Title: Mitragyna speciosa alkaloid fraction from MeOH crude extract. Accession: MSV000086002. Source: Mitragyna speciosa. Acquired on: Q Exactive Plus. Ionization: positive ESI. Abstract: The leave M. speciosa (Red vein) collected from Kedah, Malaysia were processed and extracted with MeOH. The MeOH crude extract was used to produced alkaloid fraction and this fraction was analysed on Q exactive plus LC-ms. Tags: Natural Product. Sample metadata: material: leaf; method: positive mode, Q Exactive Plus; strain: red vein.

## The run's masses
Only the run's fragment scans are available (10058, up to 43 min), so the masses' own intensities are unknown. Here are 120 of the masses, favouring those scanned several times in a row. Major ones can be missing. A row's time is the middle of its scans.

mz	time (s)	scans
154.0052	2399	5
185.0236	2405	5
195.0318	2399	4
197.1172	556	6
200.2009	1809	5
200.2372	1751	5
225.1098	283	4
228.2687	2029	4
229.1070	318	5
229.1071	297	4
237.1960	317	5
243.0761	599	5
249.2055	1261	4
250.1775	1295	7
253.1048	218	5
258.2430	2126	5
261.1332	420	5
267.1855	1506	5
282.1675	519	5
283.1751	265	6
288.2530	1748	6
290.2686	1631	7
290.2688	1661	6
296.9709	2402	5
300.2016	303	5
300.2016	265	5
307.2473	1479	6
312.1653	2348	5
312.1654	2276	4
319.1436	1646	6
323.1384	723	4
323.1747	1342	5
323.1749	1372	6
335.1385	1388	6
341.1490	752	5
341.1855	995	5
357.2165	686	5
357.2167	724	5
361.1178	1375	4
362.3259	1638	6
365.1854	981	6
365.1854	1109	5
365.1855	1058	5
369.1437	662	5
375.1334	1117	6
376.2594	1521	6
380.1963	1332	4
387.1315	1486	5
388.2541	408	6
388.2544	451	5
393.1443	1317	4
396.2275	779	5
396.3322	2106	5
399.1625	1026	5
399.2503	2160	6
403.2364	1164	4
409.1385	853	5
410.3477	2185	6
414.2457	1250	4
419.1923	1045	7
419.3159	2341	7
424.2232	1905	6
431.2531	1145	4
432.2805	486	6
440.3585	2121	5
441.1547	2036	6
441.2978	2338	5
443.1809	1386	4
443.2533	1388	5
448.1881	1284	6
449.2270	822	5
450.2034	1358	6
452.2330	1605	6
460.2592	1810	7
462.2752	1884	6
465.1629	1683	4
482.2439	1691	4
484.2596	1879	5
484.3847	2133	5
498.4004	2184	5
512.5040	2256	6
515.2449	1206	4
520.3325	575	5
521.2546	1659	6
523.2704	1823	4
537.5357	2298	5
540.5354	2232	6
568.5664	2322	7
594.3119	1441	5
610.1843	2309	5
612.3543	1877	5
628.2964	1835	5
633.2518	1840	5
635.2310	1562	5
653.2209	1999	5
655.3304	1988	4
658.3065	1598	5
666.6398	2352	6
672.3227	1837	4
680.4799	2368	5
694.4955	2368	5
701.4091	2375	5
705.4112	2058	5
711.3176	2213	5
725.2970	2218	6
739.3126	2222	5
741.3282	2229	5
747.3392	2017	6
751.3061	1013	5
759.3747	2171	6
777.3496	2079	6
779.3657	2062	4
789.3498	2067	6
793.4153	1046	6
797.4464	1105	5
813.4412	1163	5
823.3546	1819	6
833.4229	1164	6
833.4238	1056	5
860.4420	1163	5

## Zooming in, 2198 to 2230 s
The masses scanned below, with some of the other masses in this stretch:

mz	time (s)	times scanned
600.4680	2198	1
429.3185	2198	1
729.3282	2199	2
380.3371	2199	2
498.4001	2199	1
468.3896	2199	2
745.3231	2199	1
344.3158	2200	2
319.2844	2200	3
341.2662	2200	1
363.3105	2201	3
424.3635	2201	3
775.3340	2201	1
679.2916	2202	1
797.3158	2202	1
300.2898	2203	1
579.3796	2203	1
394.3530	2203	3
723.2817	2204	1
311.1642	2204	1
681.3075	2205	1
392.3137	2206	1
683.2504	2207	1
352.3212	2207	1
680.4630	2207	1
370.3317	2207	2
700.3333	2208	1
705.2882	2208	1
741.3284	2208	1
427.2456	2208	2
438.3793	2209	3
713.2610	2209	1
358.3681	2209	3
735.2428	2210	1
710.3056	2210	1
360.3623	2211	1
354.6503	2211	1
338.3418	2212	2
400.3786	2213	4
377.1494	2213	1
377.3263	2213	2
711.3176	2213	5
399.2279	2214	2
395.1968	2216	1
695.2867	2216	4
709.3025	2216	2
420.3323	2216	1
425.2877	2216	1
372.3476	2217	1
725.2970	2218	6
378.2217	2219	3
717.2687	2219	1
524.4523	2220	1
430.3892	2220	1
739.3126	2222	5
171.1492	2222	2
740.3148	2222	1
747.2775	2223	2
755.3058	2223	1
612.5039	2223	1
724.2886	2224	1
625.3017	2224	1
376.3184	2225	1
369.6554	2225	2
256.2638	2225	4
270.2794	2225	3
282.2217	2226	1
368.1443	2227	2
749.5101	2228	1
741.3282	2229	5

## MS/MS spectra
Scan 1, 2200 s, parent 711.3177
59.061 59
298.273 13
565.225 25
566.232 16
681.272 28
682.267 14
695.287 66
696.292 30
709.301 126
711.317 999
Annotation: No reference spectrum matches. Formula: undetermined. By mass alone: 59.061 C2H7N2+.

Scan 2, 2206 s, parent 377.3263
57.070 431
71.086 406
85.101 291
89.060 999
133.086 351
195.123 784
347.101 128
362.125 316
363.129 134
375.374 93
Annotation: Ion formula C21H45O5+; adduct and structure open. Class: Organooxygen compounds.
Annotated peaks: 57.070: C4H9+ | 71.086: C5H11+ | 85.101: C6H13+ | 195.123: C8H19O5+

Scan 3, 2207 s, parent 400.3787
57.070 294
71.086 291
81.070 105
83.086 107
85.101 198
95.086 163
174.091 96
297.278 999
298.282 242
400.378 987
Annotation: C24H50NO3+; most likely C24H50NO3 as [M]+. No structure assigned.
Annotated peaks: 57.070: C4H9+ | 71.086: C5H11+ | 81.070: C6H9+ | 83.086: C6H11+ | 85.101: C6H13+ | 95.086: C7H11+ | 297.278: C19H37O2+ | 400.378: C24H50NO3+ precursor

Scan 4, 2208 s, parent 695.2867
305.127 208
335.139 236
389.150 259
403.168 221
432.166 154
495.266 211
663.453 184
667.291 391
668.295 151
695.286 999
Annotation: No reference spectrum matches. Formula: undetermined. Mass differences fit CO to 667.291.

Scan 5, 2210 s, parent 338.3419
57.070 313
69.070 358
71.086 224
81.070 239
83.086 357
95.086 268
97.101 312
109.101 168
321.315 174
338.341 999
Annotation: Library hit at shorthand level: FA 22:1 amide | C22H43NO | [M+H]+. Belongs to fatty acid amide.
Annotated peaks: 57.070: C4H9+ | 69.070: C5H9+ | 71.086: C5H11+ | 81.070: C6H9+ | 83.086: C6H11+ | 95.086: C7H11+ | 97.101: C7H13+ | 109.101: C8H13+ | 321.315: C22H41O+ (NH3 lost) | 338.341: C22H44NO+ precursor

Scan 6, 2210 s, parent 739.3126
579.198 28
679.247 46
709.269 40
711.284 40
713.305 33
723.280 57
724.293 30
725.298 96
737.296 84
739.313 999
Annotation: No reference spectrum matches. Formula: undetermined. Mass differences fit C2H4 to 711.284.

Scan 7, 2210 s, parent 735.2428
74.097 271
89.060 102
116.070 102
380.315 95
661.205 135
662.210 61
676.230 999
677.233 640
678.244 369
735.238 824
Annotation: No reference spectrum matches. Formula: undetermined. By mass alone: 116.070 C5H10NO2+, 89.060 C4H9O2+, 74.097 C4H12N+.

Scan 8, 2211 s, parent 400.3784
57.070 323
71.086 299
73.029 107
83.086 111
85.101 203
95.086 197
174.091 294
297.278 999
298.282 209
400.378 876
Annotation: C24H50NO3+; most likely C24H50NO3 as [M]+. No structure assigned.
Annotated peaks: 57.070: C4H9+ | 71.086: C5H11+ | 73.029: C3H5O2+ | 83.086: C6H11+ | 85.101: C6H13+ | 95.086: C7H11+ | 297.278: C19H37O2+ | 400.378: C24H50NO3+ precursor

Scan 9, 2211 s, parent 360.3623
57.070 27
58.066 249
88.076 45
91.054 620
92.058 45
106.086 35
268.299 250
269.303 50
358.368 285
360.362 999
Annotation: [M]+ of C25H46N: Cetalkonium, CCCCCCCCCCCCCCCC[N+](C)(C)Cc1ccccc1, or an isomer much like it. Class: Benzene and substituted derivatives.
Annotated peaks: 57.070: C4H9+ | 58.066: C3H8N+ | 91.054: C7H7+ | 268.299: C18H38N+ (C7H8 lost) | 360.362: C25H46N+ precursor

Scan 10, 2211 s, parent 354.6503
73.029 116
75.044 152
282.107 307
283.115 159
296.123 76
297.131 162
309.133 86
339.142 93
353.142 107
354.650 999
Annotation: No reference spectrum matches. Formula: undetermined. By mass alone: 75.044 C3H7O2+, 73.029 C3H5O2+.

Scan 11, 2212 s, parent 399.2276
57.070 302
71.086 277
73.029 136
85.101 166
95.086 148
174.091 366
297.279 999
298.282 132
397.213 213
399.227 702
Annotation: Ion formula C23H31N2O4+; adduct and structure open.
Annotated peaks: 57.070: C4H9+ | 71.086: C5H11+ | 73.029: C3H5O2+ | 85.101: C6H13+ | 95.086: C7H11+ | 174.091: C11H12NO+ | 399.227: C23H31N2O4+ precursor

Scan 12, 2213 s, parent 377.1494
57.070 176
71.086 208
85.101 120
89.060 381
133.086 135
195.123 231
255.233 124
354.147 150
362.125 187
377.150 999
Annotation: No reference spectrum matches. Formula: undetermined. By mass alone: 89.060 C4H9O2+, 85.101 C6H13+, 71.086 C5H11+, 57.070 C4H9+. Possible markers: 89.060 (polyethylene glycol unit).

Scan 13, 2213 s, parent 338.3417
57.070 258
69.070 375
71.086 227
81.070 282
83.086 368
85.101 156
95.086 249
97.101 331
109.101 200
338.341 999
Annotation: [M+H]+ of FA 22:1 amide, C22H43NO; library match, given at the level the spectrum supports. Double-bond position and branching are not determined. (fatty acid amide).
Annotated peaks: 57.070: C4H9+ | 69.070: C5H9+ | 71.086: C5H11+ | 81.070: C6H9+ | 83.086: C6H11+ | 85.101: C6H13+ | 95.086: C7H11+ | 97.101: C7H13+ | 109.101: C8H13+ | 338.341: C22H44NO+ precursor

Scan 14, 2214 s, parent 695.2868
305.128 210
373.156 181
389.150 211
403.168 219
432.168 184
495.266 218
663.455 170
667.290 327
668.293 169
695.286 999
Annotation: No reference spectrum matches. Formula: undetermined. Mass differences fit CO to 667.290.

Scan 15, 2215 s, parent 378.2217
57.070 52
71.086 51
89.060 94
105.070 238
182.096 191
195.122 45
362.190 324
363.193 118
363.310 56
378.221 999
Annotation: Best ion formula, uncertain: C28H28N+.
Annotated peaks: 57.070: C4H9+ | 71.086: C5H11+ | 105.070: C8H9+ | 182.096: C13H12N+ | 362.190: C27H24N+ (CH4 lost) | 378.221: C28H28N+ precursor
Structure candidates for C28H27N [M+H]+, most likely first: 9% 4-(1-phenylethyl)-N-[4-(1-phenylethyl)phenyl]aniline, CC(c1ccccc1)c1ccc(Nc2ccc(C(C)c3ccccc3)cc2)cc1 | 6% Cc1ccccc1-c1ccc(C)c(-c2cc(-c3c(C)cccc3C)c(C)cn2)c1 | 85% not listed

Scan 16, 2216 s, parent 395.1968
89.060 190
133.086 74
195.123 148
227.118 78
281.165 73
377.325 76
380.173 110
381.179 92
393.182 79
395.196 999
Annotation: C23H27N2O4+; most likely C23H26N2O4 as [M+H]+. No structure assigned.
Annotated peaks: 227.118: C14H15N2O+ | 281.165: C18H21N2O+ | 380.173: C22H24N2O4+• | 381.179: C22H25N2O4+ (CH2 lost) | 395.196: C23H27N2O4+ precursor

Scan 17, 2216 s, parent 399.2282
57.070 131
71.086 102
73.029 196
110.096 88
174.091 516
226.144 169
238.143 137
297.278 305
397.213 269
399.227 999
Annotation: Likely Mitragynine, CCC1CN2CCc3c([nH]c4cccc(OC)c34)C2CC1C(=COC)C(=O)OC or a close isomer (C23H30N2O4, [M+H]+).
Annotated peaks: 57.070: C4H9+ | 71.086: C5H11+ | 73.029: C3H5O2+ | 110.096: C7H12N+ | 174.091: C11H12NO+ | 226.144: C12H20NO3+ | 238.143: C13H20NO3+ | 399.227: C23H31N2O4+ precursor
Structure candidates for C23H30N2O4 [M+H]+, most likely first: 12% Mitragynine, CCC1CN2CCc3c([nH]c4cccc(OC)c34)C2CC1C(=COC)C(=O)OC | 88% not listed

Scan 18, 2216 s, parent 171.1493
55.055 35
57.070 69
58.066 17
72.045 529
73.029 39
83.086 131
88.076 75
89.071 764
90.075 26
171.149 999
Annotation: C9H19N2O+; most likely C9H18N2O as [M+H]+. No structure assigned.
Annotated peaks: 55.055: C4H7+ | 57.070: C4H9+ | 72.045: C3H6NO+ (C6H13N lost) | 83.086: C6H11+ (C3H8N2O lost) | 88.076: C4H10NO+ (C5H9N lost) | 89.071: C3H9N2O+ (C6H10 lost) | 171.149: C9H19N2O+ precursor
Structure candidates for C9H18N2O [M+H]+, most likely first: 14% 3-Cyclohexyl-1,1-dimethylurea, CN(C)C(=O)NC1CCCCC1 | 86% not listed

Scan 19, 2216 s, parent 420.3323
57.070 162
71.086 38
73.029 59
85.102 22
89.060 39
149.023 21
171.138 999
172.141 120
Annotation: Likely Triethylene glycol bis(2-ethylhexanoate), CCCCC(CC)C(=O)OCCOCCOCCOC(=O)C(CC)CCCC (C22H42O6, [M+NH4]+).
Annotated peaks: 57.070: C4H9+ | 73.029: C3H5O2+ | 171.138: C10H19O2+
Structure candidates for C22H42O6 [M+NH4]+, most likely first: 86% Triethylene glycol bis(2-ethylhexanoate), CCCCC(CC)C(=O)OCCOCCOCCOC(=O)C(CC)CCCC | 14% not listed

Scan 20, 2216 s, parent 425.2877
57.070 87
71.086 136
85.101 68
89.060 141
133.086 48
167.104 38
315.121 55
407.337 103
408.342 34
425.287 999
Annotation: Elutes with scan 19, and together they fit one molecule, C22H42O6, as [M+NH4]+ there and [M+Na]+ here. Likely Triethylene glycol bis(2-ethylhexanoate), CCCCC(CC)C(=O)OCCOCCOCCOC(=O)C(CC)CCCC (C22H42O6, [M+Na]+). This ion alone may not settle the call.
Annotated peaks: 57.070: C4H9+ | 71.086: C5H11+ | 85.101: C6H13+ | 167.104: C8H16NaO2+ | 425.287: C22H42NaO6+ precursor

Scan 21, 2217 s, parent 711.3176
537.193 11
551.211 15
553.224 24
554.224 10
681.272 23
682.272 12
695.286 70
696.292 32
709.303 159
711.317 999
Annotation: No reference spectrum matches. Tentative formulas, best first: C30H51N2O17+, score 0.10.

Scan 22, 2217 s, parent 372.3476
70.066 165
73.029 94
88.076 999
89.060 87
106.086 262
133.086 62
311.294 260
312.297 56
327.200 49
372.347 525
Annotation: C22H46NO3+; most likely C22H45NO3 as [M+H]+. No structure assigned. Class: Fatty Acyls.
Annotated peaks: 70.066: C4H8N+ | 73.029: C3H5O2+ | 88.076: C4H10NO+ | 106.086: C4H12NO2+ | 311.294: C20H39O2+ (C2H7NO lost) | 372.347: C22H46NO3+ precursor

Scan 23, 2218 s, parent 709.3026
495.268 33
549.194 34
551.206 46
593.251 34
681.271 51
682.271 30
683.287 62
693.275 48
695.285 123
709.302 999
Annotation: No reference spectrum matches. Formula: undetermined. Mass differences fit C2H4 to 681.271.

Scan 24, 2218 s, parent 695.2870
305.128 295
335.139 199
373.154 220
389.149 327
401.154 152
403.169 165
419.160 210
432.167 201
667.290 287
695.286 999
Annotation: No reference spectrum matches. Formula: undetermined. Mass differences fit CO to 667.290.

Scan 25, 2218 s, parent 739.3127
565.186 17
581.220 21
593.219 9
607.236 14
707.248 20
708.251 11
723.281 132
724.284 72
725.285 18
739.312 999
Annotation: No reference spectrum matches. Tentative formulas, best first: C43H47O11+, score 0.37.

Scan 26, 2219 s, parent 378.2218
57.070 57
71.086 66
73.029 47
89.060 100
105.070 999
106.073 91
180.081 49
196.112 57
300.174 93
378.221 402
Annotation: Ion formula C28H28N+; adduct and structure open. Class: Benzene and substituted derivatives.
Annotated peaks: 57.070: C4H9+ | 71.086: C5H11+ | 105.070: C8H9+ | 180.081: C13H10N+ | 196.112: C14H14N+ | 300.174: C22H22N+ (C6H6 lost) | 378.221: C28H28N+ precursor

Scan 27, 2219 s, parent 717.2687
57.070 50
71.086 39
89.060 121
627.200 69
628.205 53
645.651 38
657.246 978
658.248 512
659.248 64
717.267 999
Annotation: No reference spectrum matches. Formula: undetermined. Mass differences fit C2H4O2 to 657.246. By mass alone: 89.060 C4H9O2+, 57.070 C4H9+.

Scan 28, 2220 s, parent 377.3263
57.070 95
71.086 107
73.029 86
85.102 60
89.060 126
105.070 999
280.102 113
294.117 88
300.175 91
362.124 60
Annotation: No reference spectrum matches. Tentative formulas, best first: C21H45O5+, score 0.25. By mass alone: 105.070 C8H9+, 89.060 C4H9O2+, 85.102 C6H13+, 73.029 C3H5O2+, 71.086 C5H11+, 57.070 C4H9+.

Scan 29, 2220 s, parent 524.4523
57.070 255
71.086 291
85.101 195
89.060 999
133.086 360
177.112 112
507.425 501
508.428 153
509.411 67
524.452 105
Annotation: C28H62NO7+; most likely C28H58O7 as [M+NH4]+. No structure assigned. Class: Organooxygen compounds.
Annotated peaks: 57.070: C4H9+ | 71.086: C5H11+ | 85.101: C6H13+ | 507.425: C28H59O7+ (NH3 lost) | 524.452: C28H62NO7+ precursor
Structure candidates for C28H58O7 [M+NH4]+, most likely first: 49% CCCCCCCCCCCCCCCCOCCOCCOCCOCCOCCOCCO | 51% not listed

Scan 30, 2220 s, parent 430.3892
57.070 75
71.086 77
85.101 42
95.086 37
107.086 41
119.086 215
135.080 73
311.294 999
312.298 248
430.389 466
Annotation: [M]+ of C25H52NO4; a weak lead is bis(2-hydroxyethyl)-methyl-(2-octadecanoyloxyethyl)azanium, CCCCCCCCCCCCCCCCCC(=O)OCC[N+](C)(CCO)CCO or something close to it.
Annotated peaks: 57.070: C4H9+ | 71.086: C5H11+ | 85.101: C6H13+ | 107.086: C8H11+ | 119.086: C9H11+ | 135.080: C9H11O+ | 311.294: C20H39O2+ | 430.389: C25H52NO4+ precursor

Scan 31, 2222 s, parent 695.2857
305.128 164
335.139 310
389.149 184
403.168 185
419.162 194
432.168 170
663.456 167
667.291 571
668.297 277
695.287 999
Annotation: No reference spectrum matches. Formula: undetermined. Mass differences fit CO to 667.291.

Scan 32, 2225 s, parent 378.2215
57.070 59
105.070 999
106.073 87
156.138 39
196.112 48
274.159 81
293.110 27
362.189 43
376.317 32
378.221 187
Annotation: Ion formula C28H28N+; adduct and structure open.
Annotated peaks: 57.070: C4H9+ | 105.070: C8H9+ | 196.112: C14H14N+ | 274.159: C20H20N+ | 362.189: C27H24N+ (CH4 lost) | 378.221: C28H28N+ precursor

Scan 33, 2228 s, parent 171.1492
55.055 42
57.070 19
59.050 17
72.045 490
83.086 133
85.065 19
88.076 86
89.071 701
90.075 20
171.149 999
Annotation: C9H19N2O+; most likely C9H18N2O as [M+H]+. No structure assigned.
Annotated peaks: 55.055: C4H7+ | 72.045: C3H6NO+ (C6H13N lost) | 83.086: C6H11+ (C3H8N2O lost) | 88.076: C4H10NO+ (C5H9N lost) | 89.071: C3H9N2O+ (C6H10 lost) | 171.149: C9H19N2O+ precursor
Structure candidates for C9H18N2O [M+H]+, most likely first: 14% 3-Cyclohexyl-1,1-dimethylurea, CN(C)C(=O)NC1CCCCC1 | 86% not listed

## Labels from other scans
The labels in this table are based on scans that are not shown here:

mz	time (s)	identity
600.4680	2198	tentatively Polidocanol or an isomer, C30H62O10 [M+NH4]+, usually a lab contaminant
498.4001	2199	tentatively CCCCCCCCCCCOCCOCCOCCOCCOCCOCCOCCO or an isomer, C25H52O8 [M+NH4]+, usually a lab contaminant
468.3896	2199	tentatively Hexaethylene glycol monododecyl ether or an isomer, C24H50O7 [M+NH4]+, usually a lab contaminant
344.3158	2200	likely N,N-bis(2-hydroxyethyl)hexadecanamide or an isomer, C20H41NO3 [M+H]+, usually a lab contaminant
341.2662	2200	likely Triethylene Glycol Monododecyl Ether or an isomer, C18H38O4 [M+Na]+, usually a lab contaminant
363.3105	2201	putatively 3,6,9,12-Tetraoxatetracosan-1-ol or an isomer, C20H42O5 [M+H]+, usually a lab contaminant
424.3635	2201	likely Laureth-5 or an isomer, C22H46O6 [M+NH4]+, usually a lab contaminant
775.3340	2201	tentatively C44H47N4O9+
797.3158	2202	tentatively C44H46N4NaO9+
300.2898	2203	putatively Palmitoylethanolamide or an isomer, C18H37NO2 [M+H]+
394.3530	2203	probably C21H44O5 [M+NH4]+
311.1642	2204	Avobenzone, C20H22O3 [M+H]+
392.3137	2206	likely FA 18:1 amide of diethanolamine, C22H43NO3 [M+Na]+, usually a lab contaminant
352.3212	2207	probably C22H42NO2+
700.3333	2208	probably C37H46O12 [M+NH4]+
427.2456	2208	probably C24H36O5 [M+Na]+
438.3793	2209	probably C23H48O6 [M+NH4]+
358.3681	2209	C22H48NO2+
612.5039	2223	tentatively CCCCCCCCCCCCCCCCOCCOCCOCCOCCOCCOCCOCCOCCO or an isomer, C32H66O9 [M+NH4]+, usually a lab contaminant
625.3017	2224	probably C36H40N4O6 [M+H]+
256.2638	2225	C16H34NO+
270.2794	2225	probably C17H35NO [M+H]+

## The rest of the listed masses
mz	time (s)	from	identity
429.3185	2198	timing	probably [M+Na]+ of the molecule that gives 424.3635 (likely Laureth-5 or an isomer), usually a lab contaminant
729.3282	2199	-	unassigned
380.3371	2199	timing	probably [M+NH4]+ of the molecule that gives 363.3105 (putatively 3,6,9,12-Tetraoxatetracosan-1-ol or an isomer), usually a lab contaminant
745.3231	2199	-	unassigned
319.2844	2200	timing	probably [M+H]+ of the molecule that gives 341.2662 (likely Triethylene Glycol Monododecyl Ether or an isomer), usually a lab contaminant
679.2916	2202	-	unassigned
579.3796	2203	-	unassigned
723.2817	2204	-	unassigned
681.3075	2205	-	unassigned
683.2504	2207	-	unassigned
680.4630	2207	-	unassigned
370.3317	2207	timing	probably [M+H]+ of the molecule that gives 392.3137 (likely FA 18:1 amide of diethanolamine), usually a lab contaminant
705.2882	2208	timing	probably [M+Na]+ of the molecule that gives 700.3333 (C37H46O12)
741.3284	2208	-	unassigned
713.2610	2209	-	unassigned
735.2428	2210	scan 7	unassigned
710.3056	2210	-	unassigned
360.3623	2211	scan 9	Cetalkonium or an isomer, C25H46N [M]+, usually a lab contaminant
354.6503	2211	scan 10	unassigned
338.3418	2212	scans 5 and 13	putatively FA 22:1 amide, C22H43NO [M+H]+, usually a lab contaminant
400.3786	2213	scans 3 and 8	probably C24H50NO3 [M]+
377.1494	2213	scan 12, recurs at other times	unassigned (perhaps background, or a peak's tail)
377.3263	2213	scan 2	C21H45O5+
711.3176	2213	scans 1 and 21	unassigned
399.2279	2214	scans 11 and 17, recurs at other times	likely Mitragynine or an isomer, C23H30N2O4 [M+H]+ (perhaps background, or a peak's tail)
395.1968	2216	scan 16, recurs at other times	probably C23H26N2O4 [M+H]+ (perhaps background, or a peak's tail)
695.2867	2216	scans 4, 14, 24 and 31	unassigned
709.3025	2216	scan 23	unassigned
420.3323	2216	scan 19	likely Triethylene glycol bis(2-ethylhexanoate), C22H42O6 [M+NH4]+, usually a lab contaminant
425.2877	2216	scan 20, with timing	probably [M+Na]+ of the molecule that gives 420.3323 (likely Triethylene glycol bis(2-ethylhexanoate)), usually a lab contaminant
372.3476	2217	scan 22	probably C22H45NO3 [M+H]+
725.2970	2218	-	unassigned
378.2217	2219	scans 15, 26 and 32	tentatively C28H28N+
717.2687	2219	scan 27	unassigned
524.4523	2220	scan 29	probably C28H58O7 [M+NH4]+
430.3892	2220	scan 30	tentatively bis(2-hydroxyethyl)-methyl-(2-octadecanoyloxyethyl)azanium or an isomer, C25H52NO4 [M]+, usually a lab contaminant
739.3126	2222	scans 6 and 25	unassigned
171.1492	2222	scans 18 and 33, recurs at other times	probably C9H18N2O [M+H]+ (perhaps background, or a peak's tail)
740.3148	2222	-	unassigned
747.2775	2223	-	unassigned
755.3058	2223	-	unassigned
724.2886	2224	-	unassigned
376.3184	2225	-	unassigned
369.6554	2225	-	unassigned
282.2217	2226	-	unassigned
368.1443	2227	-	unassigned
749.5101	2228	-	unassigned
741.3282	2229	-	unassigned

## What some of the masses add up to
- At 2200 s, 2 masses probably come from one molecule, likely Triethylene Glycol Monododecyl Ether or an isomer (C18H38O4), usually a lab contaminant: 341.2662 [M+Na]+ and 319.2844 [M+H]+.
- At 2201 s, 2 masses probably come from one molecule, putatively 3,6,9,12-Tetraoxatetracosan-1-ol or an isomer (C20H42O5), usually a lab contaminant: 363.3105 [M+H]+ and 380.3371 [M+NH4]+.
- At 2201 s, 2 masses probably come from one molecule, likely Laureth-5 or an isomer (C22H46O6), usually a lab contaminant: 424.3635 [M+NH4]+ and 429.3185 [M+Na]+.
- At 2206 s, 2 masses probably come from one molecule, likely FA 18:1 amide of diethanolamine (C22H43NO3), usually a lab contaminant: 392.3137 [M+Na]+ and 370.3317 [M+H]+.
- At 2208 s, 2 masses probably come from one molecule, C37H46O12: 700.3333 [M+NH4]+ and 705.2882 [M+Na]+.
- At 2216 s, 2 masses probably come from one molecule, likely Triethylene glycol bis(2-ethylhexanoate) (C22H42O6), usually a lab contaminant: 420.3323 [M+NH4]+ and 425.2877 [M+Na]+.